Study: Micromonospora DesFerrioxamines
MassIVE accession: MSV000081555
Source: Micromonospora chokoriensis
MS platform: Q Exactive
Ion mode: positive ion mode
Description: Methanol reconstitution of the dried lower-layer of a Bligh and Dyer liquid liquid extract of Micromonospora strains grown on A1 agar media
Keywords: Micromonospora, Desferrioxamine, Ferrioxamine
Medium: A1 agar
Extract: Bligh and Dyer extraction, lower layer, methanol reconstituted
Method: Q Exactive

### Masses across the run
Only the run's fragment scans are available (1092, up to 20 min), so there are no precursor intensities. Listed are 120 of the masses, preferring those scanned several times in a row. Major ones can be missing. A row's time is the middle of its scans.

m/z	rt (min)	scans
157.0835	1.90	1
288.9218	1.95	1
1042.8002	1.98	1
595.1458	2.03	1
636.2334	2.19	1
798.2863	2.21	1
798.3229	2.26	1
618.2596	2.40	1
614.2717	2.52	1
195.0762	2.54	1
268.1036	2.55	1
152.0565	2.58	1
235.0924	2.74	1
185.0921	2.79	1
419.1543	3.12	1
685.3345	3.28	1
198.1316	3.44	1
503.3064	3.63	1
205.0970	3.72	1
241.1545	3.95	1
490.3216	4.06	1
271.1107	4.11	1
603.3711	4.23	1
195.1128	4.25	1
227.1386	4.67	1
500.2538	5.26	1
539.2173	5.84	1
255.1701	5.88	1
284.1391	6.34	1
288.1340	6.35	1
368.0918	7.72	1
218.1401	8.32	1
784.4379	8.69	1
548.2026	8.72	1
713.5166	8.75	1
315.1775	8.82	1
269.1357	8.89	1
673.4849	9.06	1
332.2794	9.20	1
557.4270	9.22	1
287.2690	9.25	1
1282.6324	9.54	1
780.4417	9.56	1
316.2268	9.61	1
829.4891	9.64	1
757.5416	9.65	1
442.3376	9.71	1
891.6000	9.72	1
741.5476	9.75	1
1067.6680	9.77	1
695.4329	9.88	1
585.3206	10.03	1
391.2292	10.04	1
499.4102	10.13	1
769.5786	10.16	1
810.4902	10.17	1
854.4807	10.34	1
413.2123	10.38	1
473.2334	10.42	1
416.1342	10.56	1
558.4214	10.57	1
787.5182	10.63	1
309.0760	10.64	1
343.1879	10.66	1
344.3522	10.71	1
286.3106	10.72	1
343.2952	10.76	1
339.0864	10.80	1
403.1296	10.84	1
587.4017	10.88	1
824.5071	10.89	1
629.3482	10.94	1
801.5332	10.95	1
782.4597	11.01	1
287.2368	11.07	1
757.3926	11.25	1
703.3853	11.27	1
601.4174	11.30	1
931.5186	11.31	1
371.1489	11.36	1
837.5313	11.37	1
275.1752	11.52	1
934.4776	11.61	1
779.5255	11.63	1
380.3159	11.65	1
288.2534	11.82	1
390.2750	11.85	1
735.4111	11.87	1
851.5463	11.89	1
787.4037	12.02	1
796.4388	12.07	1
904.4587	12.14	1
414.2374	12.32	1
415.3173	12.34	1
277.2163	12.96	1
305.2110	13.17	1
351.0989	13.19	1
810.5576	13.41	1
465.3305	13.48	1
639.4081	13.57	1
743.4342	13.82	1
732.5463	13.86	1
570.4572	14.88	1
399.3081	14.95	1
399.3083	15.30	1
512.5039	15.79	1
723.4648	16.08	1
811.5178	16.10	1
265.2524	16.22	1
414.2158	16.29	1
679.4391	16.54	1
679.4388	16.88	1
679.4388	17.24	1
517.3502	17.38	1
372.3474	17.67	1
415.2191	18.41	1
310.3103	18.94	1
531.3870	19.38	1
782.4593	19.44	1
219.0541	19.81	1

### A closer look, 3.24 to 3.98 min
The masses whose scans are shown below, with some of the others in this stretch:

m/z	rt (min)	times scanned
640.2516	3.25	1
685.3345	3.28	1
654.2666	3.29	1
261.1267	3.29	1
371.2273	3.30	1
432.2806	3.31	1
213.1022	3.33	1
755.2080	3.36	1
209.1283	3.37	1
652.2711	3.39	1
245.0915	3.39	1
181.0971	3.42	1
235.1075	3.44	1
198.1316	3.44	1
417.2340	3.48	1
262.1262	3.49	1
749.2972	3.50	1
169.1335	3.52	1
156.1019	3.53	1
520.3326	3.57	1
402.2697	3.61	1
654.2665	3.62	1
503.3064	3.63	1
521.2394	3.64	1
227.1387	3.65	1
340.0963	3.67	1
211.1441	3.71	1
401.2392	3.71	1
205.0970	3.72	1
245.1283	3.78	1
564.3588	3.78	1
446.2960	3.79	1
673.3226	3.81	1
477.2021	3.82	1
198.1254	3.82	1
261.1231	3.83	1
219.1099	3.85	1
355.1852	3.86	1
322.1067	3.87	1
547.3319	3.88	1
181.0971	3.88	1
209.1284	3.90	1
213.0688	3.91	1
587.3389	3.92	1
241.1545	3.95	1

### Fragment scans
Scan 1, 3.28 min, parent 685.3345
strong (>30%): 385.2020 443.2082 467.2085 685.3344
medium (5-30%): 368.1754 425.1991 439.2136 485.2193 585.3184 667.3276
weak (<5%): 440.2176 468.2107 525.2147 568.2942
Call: No confident formula. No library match.

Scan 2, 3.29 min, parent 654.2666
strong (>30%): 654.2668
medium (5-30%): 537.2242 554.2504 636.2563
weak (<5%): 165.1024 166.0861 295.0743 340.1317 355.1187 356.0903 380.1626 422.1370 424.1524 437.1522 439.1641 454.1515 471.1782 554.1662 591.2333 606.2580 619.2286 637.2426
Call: Neutral losses: H2O to 636.2563, H2O + NH3 to 619.2286. By mass alone: 165.1024 C9H13N2O+. Formula candidates: C34H36N7O7+, score 0.35; C34H44N3O6S2+, score 0.15. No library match.

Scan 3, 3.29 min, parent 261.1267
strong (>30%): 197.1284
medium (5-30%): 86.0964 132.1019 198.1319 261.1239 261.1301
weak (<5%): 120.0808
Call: Ion C11H21N2O3S+, likely [M+H]+ of C11H20N2O3S; structure open.
Annotated peaks:
- 86.0964: C5H12N+
- 120.0808: C8H10N+
- 132.1019: C6H14NO2+
- 197.1284: C10H17N2O2+
- 261.1239: C11H21N2O3S+ (precursor)

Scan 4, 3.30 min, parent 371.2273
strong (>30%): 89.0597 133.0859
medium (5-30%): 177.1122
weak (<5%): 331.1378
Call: C16H34O9, seen as [M+H]+; assigned to Octaethylene glycol, OCCOCCOCCOCCOCCOCCOCCOCCO.
Annotated peaks:
- 89.0597: C4H9O2+ (piece *CCOCCO)
- 133.0859: C6H13O3+ (piece *CCOCCOCCO)
- 177.1122: C8H17O4+ (piece *CCOCCOCCOCCO)
Candidates for C16H34O9 [M+H]+, with the chance of each:
- Octaethylene glycol, OCCOCCOCCOCCOCCOCCOCCOCCO (0.92)
- something else (0.08)

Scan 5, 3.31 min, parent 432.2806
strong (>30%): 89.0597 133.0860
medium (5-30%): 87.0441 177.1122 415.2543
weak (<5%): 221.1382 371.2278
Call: Likely Nonaethylene glycol, OCCOCCOCCOCCOCCOCCOCCOCCOCCO (C18H38O10, [M+NH4]+). Likely class: Organooxygen compounds.
Annotated peaks:
- 87.0441: C4H7O2+
- 89.0597: C4H9O2+ (piece *CCOCCO)
- 133.0860: C6H13O3+ (piece *CCOCCOCCO)
- 177.1122: C8H17O4+ (piece *CCOCCOCCOCCO)
- 415.2543: C18H39O10+
Candidates for C18H38O10 [M+NH4]+, with the chance of each:
- Nonaethylene glycol, OCCOCCOCCOCCOCCOCCOCCOCCOCCO (0.88)
- something else (0.12)

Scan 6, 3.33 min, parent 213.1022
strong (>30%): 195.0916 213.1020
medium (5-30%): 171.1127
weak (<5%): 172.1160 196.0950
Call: Ion C13H13N2O+, likely [M+H]+ of C13H12N2O; structure open.
Annotated peaks:
- 195.0916: C13H11N2+
- 213.1020: C13H13N2O+ (precursor)
Candidates for C13H12N2O [M+H]+, with the chance of each:
- Cordysinin C, CC(O)c1nccc2c1[nH]c1ccccc12 (0.07)
- 2-(9H-beta-Carbolin-1-yl)ethanol, OCCc1nccc2c1[nH]c1ccccc12 (0.04)
- something else (0.89)

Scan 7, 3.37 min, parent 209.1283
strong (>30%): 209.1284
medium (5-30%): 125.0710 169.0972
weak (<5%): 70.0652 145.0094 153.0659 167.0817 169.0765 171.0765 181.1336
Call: Ion formula C11H17N2O2+; adduct and structure open.
Annotated peaks:
- 70.0652: C4H8N+
- 125.0710: C6H9N2O+
- 153.0659: C7H9N2O2+
- 169.0972: C8H13N2O2+
- 181.1336: C10H17N2O+
- 209.1284: C11H17N2O2+ (precursor)

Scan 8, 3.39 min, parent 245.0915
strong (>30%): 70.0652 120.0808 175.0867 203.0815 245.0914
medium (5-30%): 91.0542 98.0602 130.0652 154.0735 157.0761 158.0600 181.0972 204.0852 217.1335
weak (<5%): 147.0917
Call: Tentative composition C13H13N2O3+.
Annotated peaks:
- 70.0652: C4H8N+
- 91.0542: C7H7+
- 98.0602: C5H8NO+
- 120.0808: C8H10N+
- 130.0652: C9H8N+
- 147.0917: C9H11N2+
- 157.0761: C10H9N2+
- 158.0600: C10H8NO+
- 175.0867: C10H11N2O+
- 203.0815: C11H11N2O2+
- 245.0914: C13H13N2O3+ (precursor)

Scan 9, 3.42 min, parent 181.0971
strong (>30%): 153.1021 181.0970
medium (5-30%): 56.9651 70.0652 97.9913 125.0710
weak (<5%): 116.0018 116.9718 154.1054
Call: Ion formula C9H13N2O2+; adduct and structure open.
Annotated peaks:
- 70.0652: C4H8N+
- 125.0710: C6H9N2O+
- 153.1021: C8H13N2O+
- 181.0970: C9H13N2O2+ (precursor)

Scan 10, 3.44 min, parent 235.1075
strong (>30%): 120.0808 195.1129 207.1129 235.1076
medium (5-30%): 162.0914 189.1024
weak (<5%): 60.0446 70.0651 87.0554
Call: Ion formula C12H15N2O3+; adduct and structure open. Likely class: Carboxylic acids and derivatives.
Annotated peaks:
- 60.0446: C2H6NO+
- 87.0554: C3H7N2O+
- 120.0808: C8H10N+
- 162.0914: C10H12NO+
- 189.1024: C11H13N2O+
- 207.1129: C11H15N2O2+
- 235.1076: C12H15N2O3+ (precursor)
Candidates, with the chance of each:
- CYCLO(-PHE-SER), O=C1NC(Cc2ccccc2)C(=O)NC1CO as [M+H]+ (0.38)
- Ser-phe, NC(CO)C(=O)NC(Cc1ccccc1)C(=O)O as [M+H-H2O]+ (0.06)
- something else (0.56)

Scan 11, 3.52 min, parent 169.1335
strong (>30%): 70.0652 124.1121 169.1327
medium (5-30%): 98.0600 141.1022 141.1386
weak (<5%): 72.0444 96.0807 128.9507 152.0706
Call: Ion formula C9H17N2O+; adduct and structure open.
Annotated peaks:
- 70.0652: C4H8N+
- 98.0600: C5H8NO+
- 124.1121: C8H14N+
- 141.1022: C7H13N2O+
- 141.1386: C8H17N2+
- 169.1327: C9H17N2O+ (precursor)
Candidates for C9H16N2O [M+H]+, with the chance of each:
- 3-pyrrolidin-1-ylpiperidin-2-one, O=C1NCCCC1N1CCCC1 (0.06)
- pyrrolidin-1-yl(pyrrolidin-2-yl)methanone, O=C(C1CCCN1)N1CCCC1 (0.04)
- something else (0.90)

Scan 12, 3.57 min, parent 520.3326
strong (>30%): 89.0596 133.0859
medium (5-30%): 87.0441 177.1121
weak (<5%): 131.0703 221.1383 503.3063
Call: Neutral formula C22H46O12 ([M+NH4]+); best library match undecaethylene glycol, SMILES O(CCOCCOCCOCCOCCO)CCOCCOCCOCCOCCOCCO.
Annotated peaks:
- 87.0441: C4H7O2+
- 89.0596: C4H9O2+ (piece *CCOCCO)
- 131.0703: C6H11O3+
- 133.0859: C6H13O3+ (piece *CCOCCOCCO)
- 177.1121: C8H17O4+ (piece *CCOCCOCCOCCO)
- 221.1383: C10H21O5+ (piece *CCOCCOCCOCCOCCO)
- 503.3063: C22H47O12+

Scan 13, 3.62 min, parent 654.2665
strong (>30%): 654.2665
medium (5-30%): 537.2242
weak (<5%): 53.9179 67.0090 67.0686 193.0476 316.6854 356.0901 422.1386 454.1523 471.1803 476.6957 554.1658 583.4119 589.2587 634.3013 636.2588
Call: Formula C31H36FN7O8 ([M+H]+), rings plus double bonds: 17. No structure assigned.
Annotated peaks:
- 454.1523: C22H21FN5O5+
- 554.1658: C26H25FN5O8+
- 636.2588: C31H35FN7O7+
- 654.2665: C31H37FN7O8+ (precursor)

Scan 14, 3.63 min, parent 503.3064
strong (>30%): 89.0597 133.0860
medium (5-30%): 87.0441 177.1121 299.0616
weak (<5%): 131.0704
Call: Comes out with scan 12, and together they fit one molecule, C22H46O12, as [M+NH4]+ there and [M+H]+ here. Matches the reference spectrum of undecaethylene glycol. Formula C22H46O12, ion [M+H]+, structure OCCOCCOCCOCCOCCOCCOCCOCCOCCOCCOCCO.
Annotated peaks:
- 87.0441: C4H7O2+
- 89.0597: C4H9O2+ (piece *CCOCCO)
- 131.0704: C6H11O3+
- 133.0860: C6H13O3+ (piece *CCOCCOCCO)
- 177.1121: C8H17O4+ (piece *CCOCCOCCOCCO)

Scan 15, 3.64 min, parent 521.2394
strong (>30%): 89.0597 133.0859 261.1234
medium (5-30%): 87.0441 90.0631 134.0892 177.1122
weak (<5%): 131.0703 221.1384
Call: By mass alone: 133.0859 C6H13O3+, 89.0597 C4H9O2+, 87.0441 C4H7O2+. Formula candidates: C28H33N4O6+, score 0.11. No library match.

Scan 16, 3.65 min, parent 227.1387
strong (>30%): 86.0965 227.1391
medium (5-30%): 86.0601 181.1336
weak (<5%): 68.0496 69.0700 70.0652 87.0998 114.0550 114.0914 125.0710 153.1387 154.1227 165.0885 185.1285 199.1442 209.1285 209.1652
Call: Ion C11H19N2O3+, likely [M+H]+ of C11H18N2O3; structure open.
Annotated peaks:
- 70.0652: C4H8N+
- 86.0601: C4H8NO+
- 86.0965: C5H12N+
- 114.0550: C5H8NO2+
- 114.0914: C6H12NO+
- 125.0710: C6H9N2O+
- 153.1387: C9H17N2+
- 154.1227: C9H16NO+
- 181.1336: C10H17N2O+
- 185.1285: C9H17N2O2+
- 199.1442: C10H19N2O2+
- 209.1285: C11H17N2O2+
- 227.1391: C11H19N2O3+ (precursor)
Candidates for C11H18N2O3 [M+H]+, with the chance of each:
- CC(C)CC1NC(=O)C2C(O)CCN2C1=O (0.27)
- cyclo(L-Leu-L-4-Hyp), CC(C)CC1NC(=O)C2CC(O)CN2C1=O (0.12)
- cyclo(2-Hydroxy-Pro-Leu), CC(C)CC1NC(=O)C2(O)CCCN2C1=O (0.09)
- CCC(C)C1NC(=O)C2C(O)CCN2C1=O (0.06)
- CC(C)CC1N=C(O)C2CCC(O)N2C1=O (0.06)
- something else (0.40)

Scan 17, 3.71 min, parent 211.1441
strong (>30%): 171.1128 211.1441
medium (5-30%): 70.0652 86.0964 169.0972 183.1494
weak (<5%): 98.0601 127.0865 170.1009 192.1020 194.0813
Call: Ion formula C11H19N2O2+; adduct and structure open.
Annotated peaks:
- 70.0652: C4H8N+
- 86.0964: C5H12N+
- 98.0601: C5H8NO+
- 169.0972: C8H13N2O2+
- 171.1128: C8H15N2O2+
- 183.1494: C10H19N2O+
- 211.1441: C11H19N2O2+ (precursor)

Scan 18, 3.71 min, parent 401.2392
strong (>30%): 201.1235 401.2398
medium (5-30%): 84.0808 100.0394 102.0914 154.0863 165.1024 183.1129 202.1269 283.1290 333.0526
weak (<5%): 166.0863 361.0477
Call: C18H32N4O6, [M+H]+: Bisucaberin or an isomer (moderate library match). O=C1CCC(=O)N(O)CCCCCNC(=O)CCC(=O)N(O)CCCCCN1.
Annotated peaks:
- 100.0394: C4H6NO2+
- 154.0863: C8H12NO2+
- 165.1024: C9H13N2O+
- 166.0863: C9H12NO2+
- 183.1129: C9H15N2O2+
- 201.1235: C9H17N2O3+
- 283.1290: C13H19N2O5+
- 401.2398: C18H33N4O6+ (precursor)

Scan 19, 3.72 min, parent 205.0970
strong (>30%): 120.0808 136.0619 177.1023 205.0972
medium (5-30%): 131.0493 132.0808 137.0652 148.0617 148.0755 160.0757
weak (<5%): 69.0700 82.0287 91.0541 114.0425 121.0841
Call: Ion formula C11H13N2O2+; adduct and structure open. Likely class: Carboxylic acids and derivatives. Possibly formed in the source.
Annotated peaks:
- 69.0700: C5H9+
- 120.0808: C8H10N+
- 131.0493: C9H7O+
- 132.0808: C9H10N+
- 148.0755: C9H10NO+
- 160.0757: C10H10NO+
- 177.1023: C10H13N2O+
- 205.0972: C11H13N2O2+ (precursor)

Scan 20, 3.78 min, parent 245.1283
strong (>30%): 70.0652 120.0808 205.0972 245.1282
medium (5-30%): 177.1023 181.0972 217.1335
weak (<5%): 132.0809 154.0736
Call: Ion formula C14H17N2O2+; adduct and structure open. Likely class: Carboxylic acids and derivatives.
Annotated peaks:
- 70.0652: C4H8N+
- 120.0808: C8H10N+
- 132.0809: C9H10N+
- 177.1023: C10H13N2O+
- 181.0972: C9H13N2O2+
- 205.0972: C11H13N2O2+
- 217.1335: C13H17N2O+
- 245.1282: C14H17N2O2+ (precursor)

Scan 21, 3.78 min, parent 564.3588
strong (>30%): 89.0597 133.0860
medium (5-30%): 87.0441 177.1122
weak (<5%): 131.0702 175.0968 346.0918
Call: dodecaethylene glycol, C24H50O13, [M+NH4]+, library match (level 2). SMILES OCCOCCOCCOCCOCCOCCOCCOCCOCCOCCOCCOCCO.
Annotated peaks:
- 87.0441: C4H7O2+
- 89.0597: C4H9O2+ (piece *CCOCCO)
- 131.0702: C6H11O3+
- 133.0860: C6H13O3+ (piece *CCOCCOCCO)
- 175.0968: C8H15O4+
- 177.1122: C8H17O4+ (piece *CCOCCOCCOCCO)

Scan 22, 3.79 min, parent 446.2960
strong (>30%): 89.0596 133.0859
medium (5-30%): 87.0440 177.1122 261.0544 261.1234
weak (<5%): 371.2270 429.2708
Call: Ion C19H44NO10+, likely [M+NH4]+ of C19H40O10; structure open.
Annotated peaks:
- 87.0440: C4H7O2+
- 89.0596: C4H9O2+
- 133.0859: C6H13O3+
- 177.1122: C8H17O4+
Candidates for C19H40O10 [M+NH4]+, with the chance of each:
- CC(O)COCCOCCOCCOCCOCCOCCOCCOCCO (0.27)
- CC(CO)OCCOCCOCCOCCOCCOCCOCCOCCO (in silico) (0.09)
- nonaethylene glycol monomethyl ether, COCCOCCOCCOCCOCCOCCOCCOCCOCCO (0.07)
- OCCCOCCOCCOCCOCCOCCOCCOCCOCCO (in silico) (0.04)
- something else (0.53)

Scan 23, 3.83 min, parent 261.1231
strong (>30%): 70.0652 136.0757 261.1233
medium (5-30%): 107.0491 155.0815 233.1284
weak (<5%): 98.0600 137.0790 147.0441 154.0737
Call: [M+H]+ of cyclo(tyrosyl-prolyl) (C14H16N2O3); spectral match. O=C1C(Cc2ccc(O)cc2)N=C(O)C2CCCN12.
Annotated peaks:
- 70.0652: C4H8N+ pyrrolinium (proline/pyrrolidine immonium)
- 98.0600: C5H8NO+
- 107.0491: C7H7O+ hydroxybenzyl
- 136.0757: C8H10NO+ tyrosine immonium
- 147.0441: C9H7O2+
- 155.0815: C7H11N2O2+ (piece *C1N=C(O)C2CCCN2C1=O)
- 233.1284: C13H17N2O2+
- 261.1233: C14H17N2O3+ (precursor)

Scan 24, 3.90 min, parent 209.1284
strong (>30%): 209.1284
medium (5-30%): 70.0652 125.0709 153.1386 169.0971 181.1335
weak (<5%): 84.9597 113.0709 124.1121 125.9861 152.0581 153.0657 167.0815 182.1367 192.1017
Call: Ion formula C11H17N2O2+; adduct and structure open.
Annotated peaks:
- 70.0652: C4H8N+
- 113.0709: C5H9N2O+
- 124.1121: C8H14N+
- 125.0709: C6H9N2O+
- 153.1386: C9H17N2+
- 167.0815: C8H11N2O2+
- 169.0971: C8H13N2O2+
- 181.1335: C10H17N2O+
- 209.1284: C11H17N2O2+ (precursor)

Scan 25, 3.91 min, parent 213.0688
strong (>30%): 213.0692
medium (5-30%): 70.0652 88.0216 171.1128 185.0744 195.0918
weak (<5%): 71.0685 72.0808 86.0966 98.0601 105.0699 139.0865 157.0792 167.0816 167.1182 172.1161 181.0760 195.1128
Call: Ion C9H13N2O2S+, likely [M+H]+ of C9H12N2O2S; structure open.
Annotated peaks:
- 70.0652: C4H8N+
- 72.0808: C4H10N+
- 88.0216: C3H6NS+
- 98.0601: C5H8NO+
- 105.0699: C8H9+
- 139.0865: C7H11N2O+
- 157.0792: C7H13N2S+
- 167.0816: C8H11N2O2+
- 185.0744: C8H13N2OS+
- 213.0692: C9H13N2O2S+ (precursor)
Candidates, with the chance of each:
- 5-thia-1,7-diazatricyclo[7.3.0.03,7]dodecane-2,8-dione, O=C1C2CSCN2C(=O)C2CCCN12 as [M+H]+ (0.46)
- O=C(O)C1CCCN1C(=O)C1CSCN1 as [M+H-H2O]+ (0.04)
- something else (0.50)

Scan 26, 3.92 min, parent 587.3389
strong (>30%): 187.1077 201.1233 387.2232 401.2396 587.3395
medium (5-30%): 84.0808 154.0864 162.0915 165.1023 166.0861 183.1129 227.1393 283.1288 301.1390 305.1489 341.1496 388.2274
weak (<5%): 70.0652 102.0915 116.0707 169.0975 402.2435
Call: desmethylenylnocardamine, C26H46N6O9, [M+H]+, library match (level 2). SMILES O=C1CCC(=O)N(O)CCCCCNC(=O)CCC(=O)N(O)CCCCNC(=O)CCC(=O)N(O)CCCCCN1.
Annotated peaks:
- 70.0652: C4H8N+
- 84.0808: C5H10N+
- 102.0915: C5H12NO+
- 154.0864: C8H12NO2+
- 165.1023: C9H13N2O+
- 166.0861: C9H12NO2+
- 169.0975: C8H13N2O2+
- 183.1129: C9H15N2O2+
- 187.1077: C8H15N2O3+
- 201.1233: C9H17N2O3+
- 283.1288: C13H19N2O5+
- 301.1390: C13H21N2O6+
- 387.2232: C17H31N4O6+
- 401.2396: C18H33N4O6+
- 587.3395: C26H47N6O9+ (precursor)

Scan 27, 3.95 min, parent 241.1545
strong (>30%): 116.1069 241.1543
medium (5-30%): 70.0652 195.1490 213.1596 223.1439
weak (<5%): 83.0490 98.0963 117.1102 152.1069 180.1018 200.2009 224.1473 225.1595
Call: Ion C12H21N2O3+, likely [M+H]+ of C12H20N2O3; structure open. Likely class: Carboxylic acids and derivatives.
Annotated peaks:
- 70.0652: C4H8N+
- 83.0490: C5H7O+
- 116.1069: C6H14NO+
- 152.1069: C9H14NO+
- 180.1018: C10H14NO2+
- 195.1490: C11H19N2O+
- 213.1596: C11H21N2O2+
- 223.1439: C12H19N2O2+
- 241.1543: C12H21N2O3+ (precursor)

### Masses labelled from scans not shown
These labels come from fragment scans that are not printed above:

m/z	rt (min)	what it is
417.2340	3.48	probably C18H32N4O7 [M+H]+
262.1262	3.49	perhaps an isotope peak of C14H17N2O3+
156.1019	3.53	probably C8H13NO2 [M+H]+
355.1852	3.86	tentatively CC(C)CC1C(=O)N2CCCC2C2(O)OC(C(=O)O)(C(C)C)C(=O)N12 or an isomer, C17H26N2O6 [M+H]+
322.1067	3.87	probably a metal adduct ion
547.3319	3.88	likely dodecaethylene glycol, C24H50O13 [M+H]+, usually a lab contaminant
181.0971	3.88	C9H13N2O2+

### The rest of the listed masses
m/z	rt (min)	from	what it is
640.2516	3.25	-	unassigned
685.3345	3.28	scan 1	unassigned
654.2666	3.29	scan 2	unassigned
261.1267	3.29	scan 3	probably C11H20N2O3S [M+H]+
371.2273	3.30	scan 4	Octaethylene glycol, C16H34O9 [M+H]+, usually a lab contaminant
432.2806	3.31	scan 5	likely Nonaethylene glycol, C18H38O10 [M+NH4]+, usually a lab contaminant
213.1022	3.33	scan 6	probably C13H12N2O [M+H]+
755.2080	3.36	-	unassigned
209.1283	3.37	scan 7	C11H17N2O2+
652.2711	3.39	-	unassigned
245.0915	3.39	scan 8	tentatively C13H13N2O3+
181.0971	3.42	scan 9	C9H13N2O2+
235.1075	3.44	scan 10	C12H15N2O3+
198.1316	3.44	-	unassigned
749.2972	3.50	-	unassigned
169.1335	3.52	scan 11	C9H17N2O+
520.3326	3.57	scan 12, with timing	probably [M+NH4]+ of the molecule that gives 503.3064 (putatively undecaethylene glycol), usually a lab contaminant
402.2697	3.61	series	probably a PEG-type polymer or detergent, one of a series with steps of C2H4O
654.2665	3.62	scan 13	probably C31H36FN7O8 [M+H]+
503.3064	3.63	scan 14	putatively undecaethylene glycol, C22H46O12 [M+H]+, usually a lab contaminant
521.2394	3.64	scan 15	unassigned
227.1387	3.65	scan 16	probably C11H18N2O3 [M+H]+
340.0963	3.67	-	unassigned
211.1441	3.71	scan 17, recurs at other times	C11H19N2O2+ (perhaps background, or a peak's tail)
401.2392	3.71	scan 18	tentatively Bisucaberin or an isomer, C18H32N4O6 [M+H]+
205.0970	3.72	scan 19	C11H13N2O2+
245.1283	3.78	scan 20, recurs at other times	C14H17N2O2+ (perhaps background, or a peak's tail)
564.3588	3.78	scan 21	putatively dodecaethylene glycol, C24H50O13 [M+NH4]+, usually a lab contaminant
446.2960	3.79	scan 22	probably C19H40O10 [M+NH4]+, in a PEG-type series, so probably a contaminant
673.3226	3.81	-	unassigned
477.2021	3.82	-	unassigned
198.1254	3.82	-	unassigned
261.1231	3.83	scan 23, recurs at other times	putatively cyclo(tyrosyl-prolyl), C14H16N2O3 [M+H]+ (perhaps background, or a peak's tail)
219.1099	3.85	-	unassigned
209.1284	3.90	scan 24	C11H17N2O2+
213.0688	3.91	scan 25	probably C9H12N2O2S [M+H]+
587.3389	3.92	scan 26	putatively desmethylenylnocardamine, C26H46N6O9 [M+H]+
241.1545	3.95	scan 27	probably C12H20N2O3 [M+H]+

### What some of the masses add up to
- At 3.63 min, 2 masses probably come from one molecule, putatively undecaethylene glycol (C22H46O12), usually a lab contaminant: 503.3064 [M+H]+ and 520.3326 [M+NH4]+.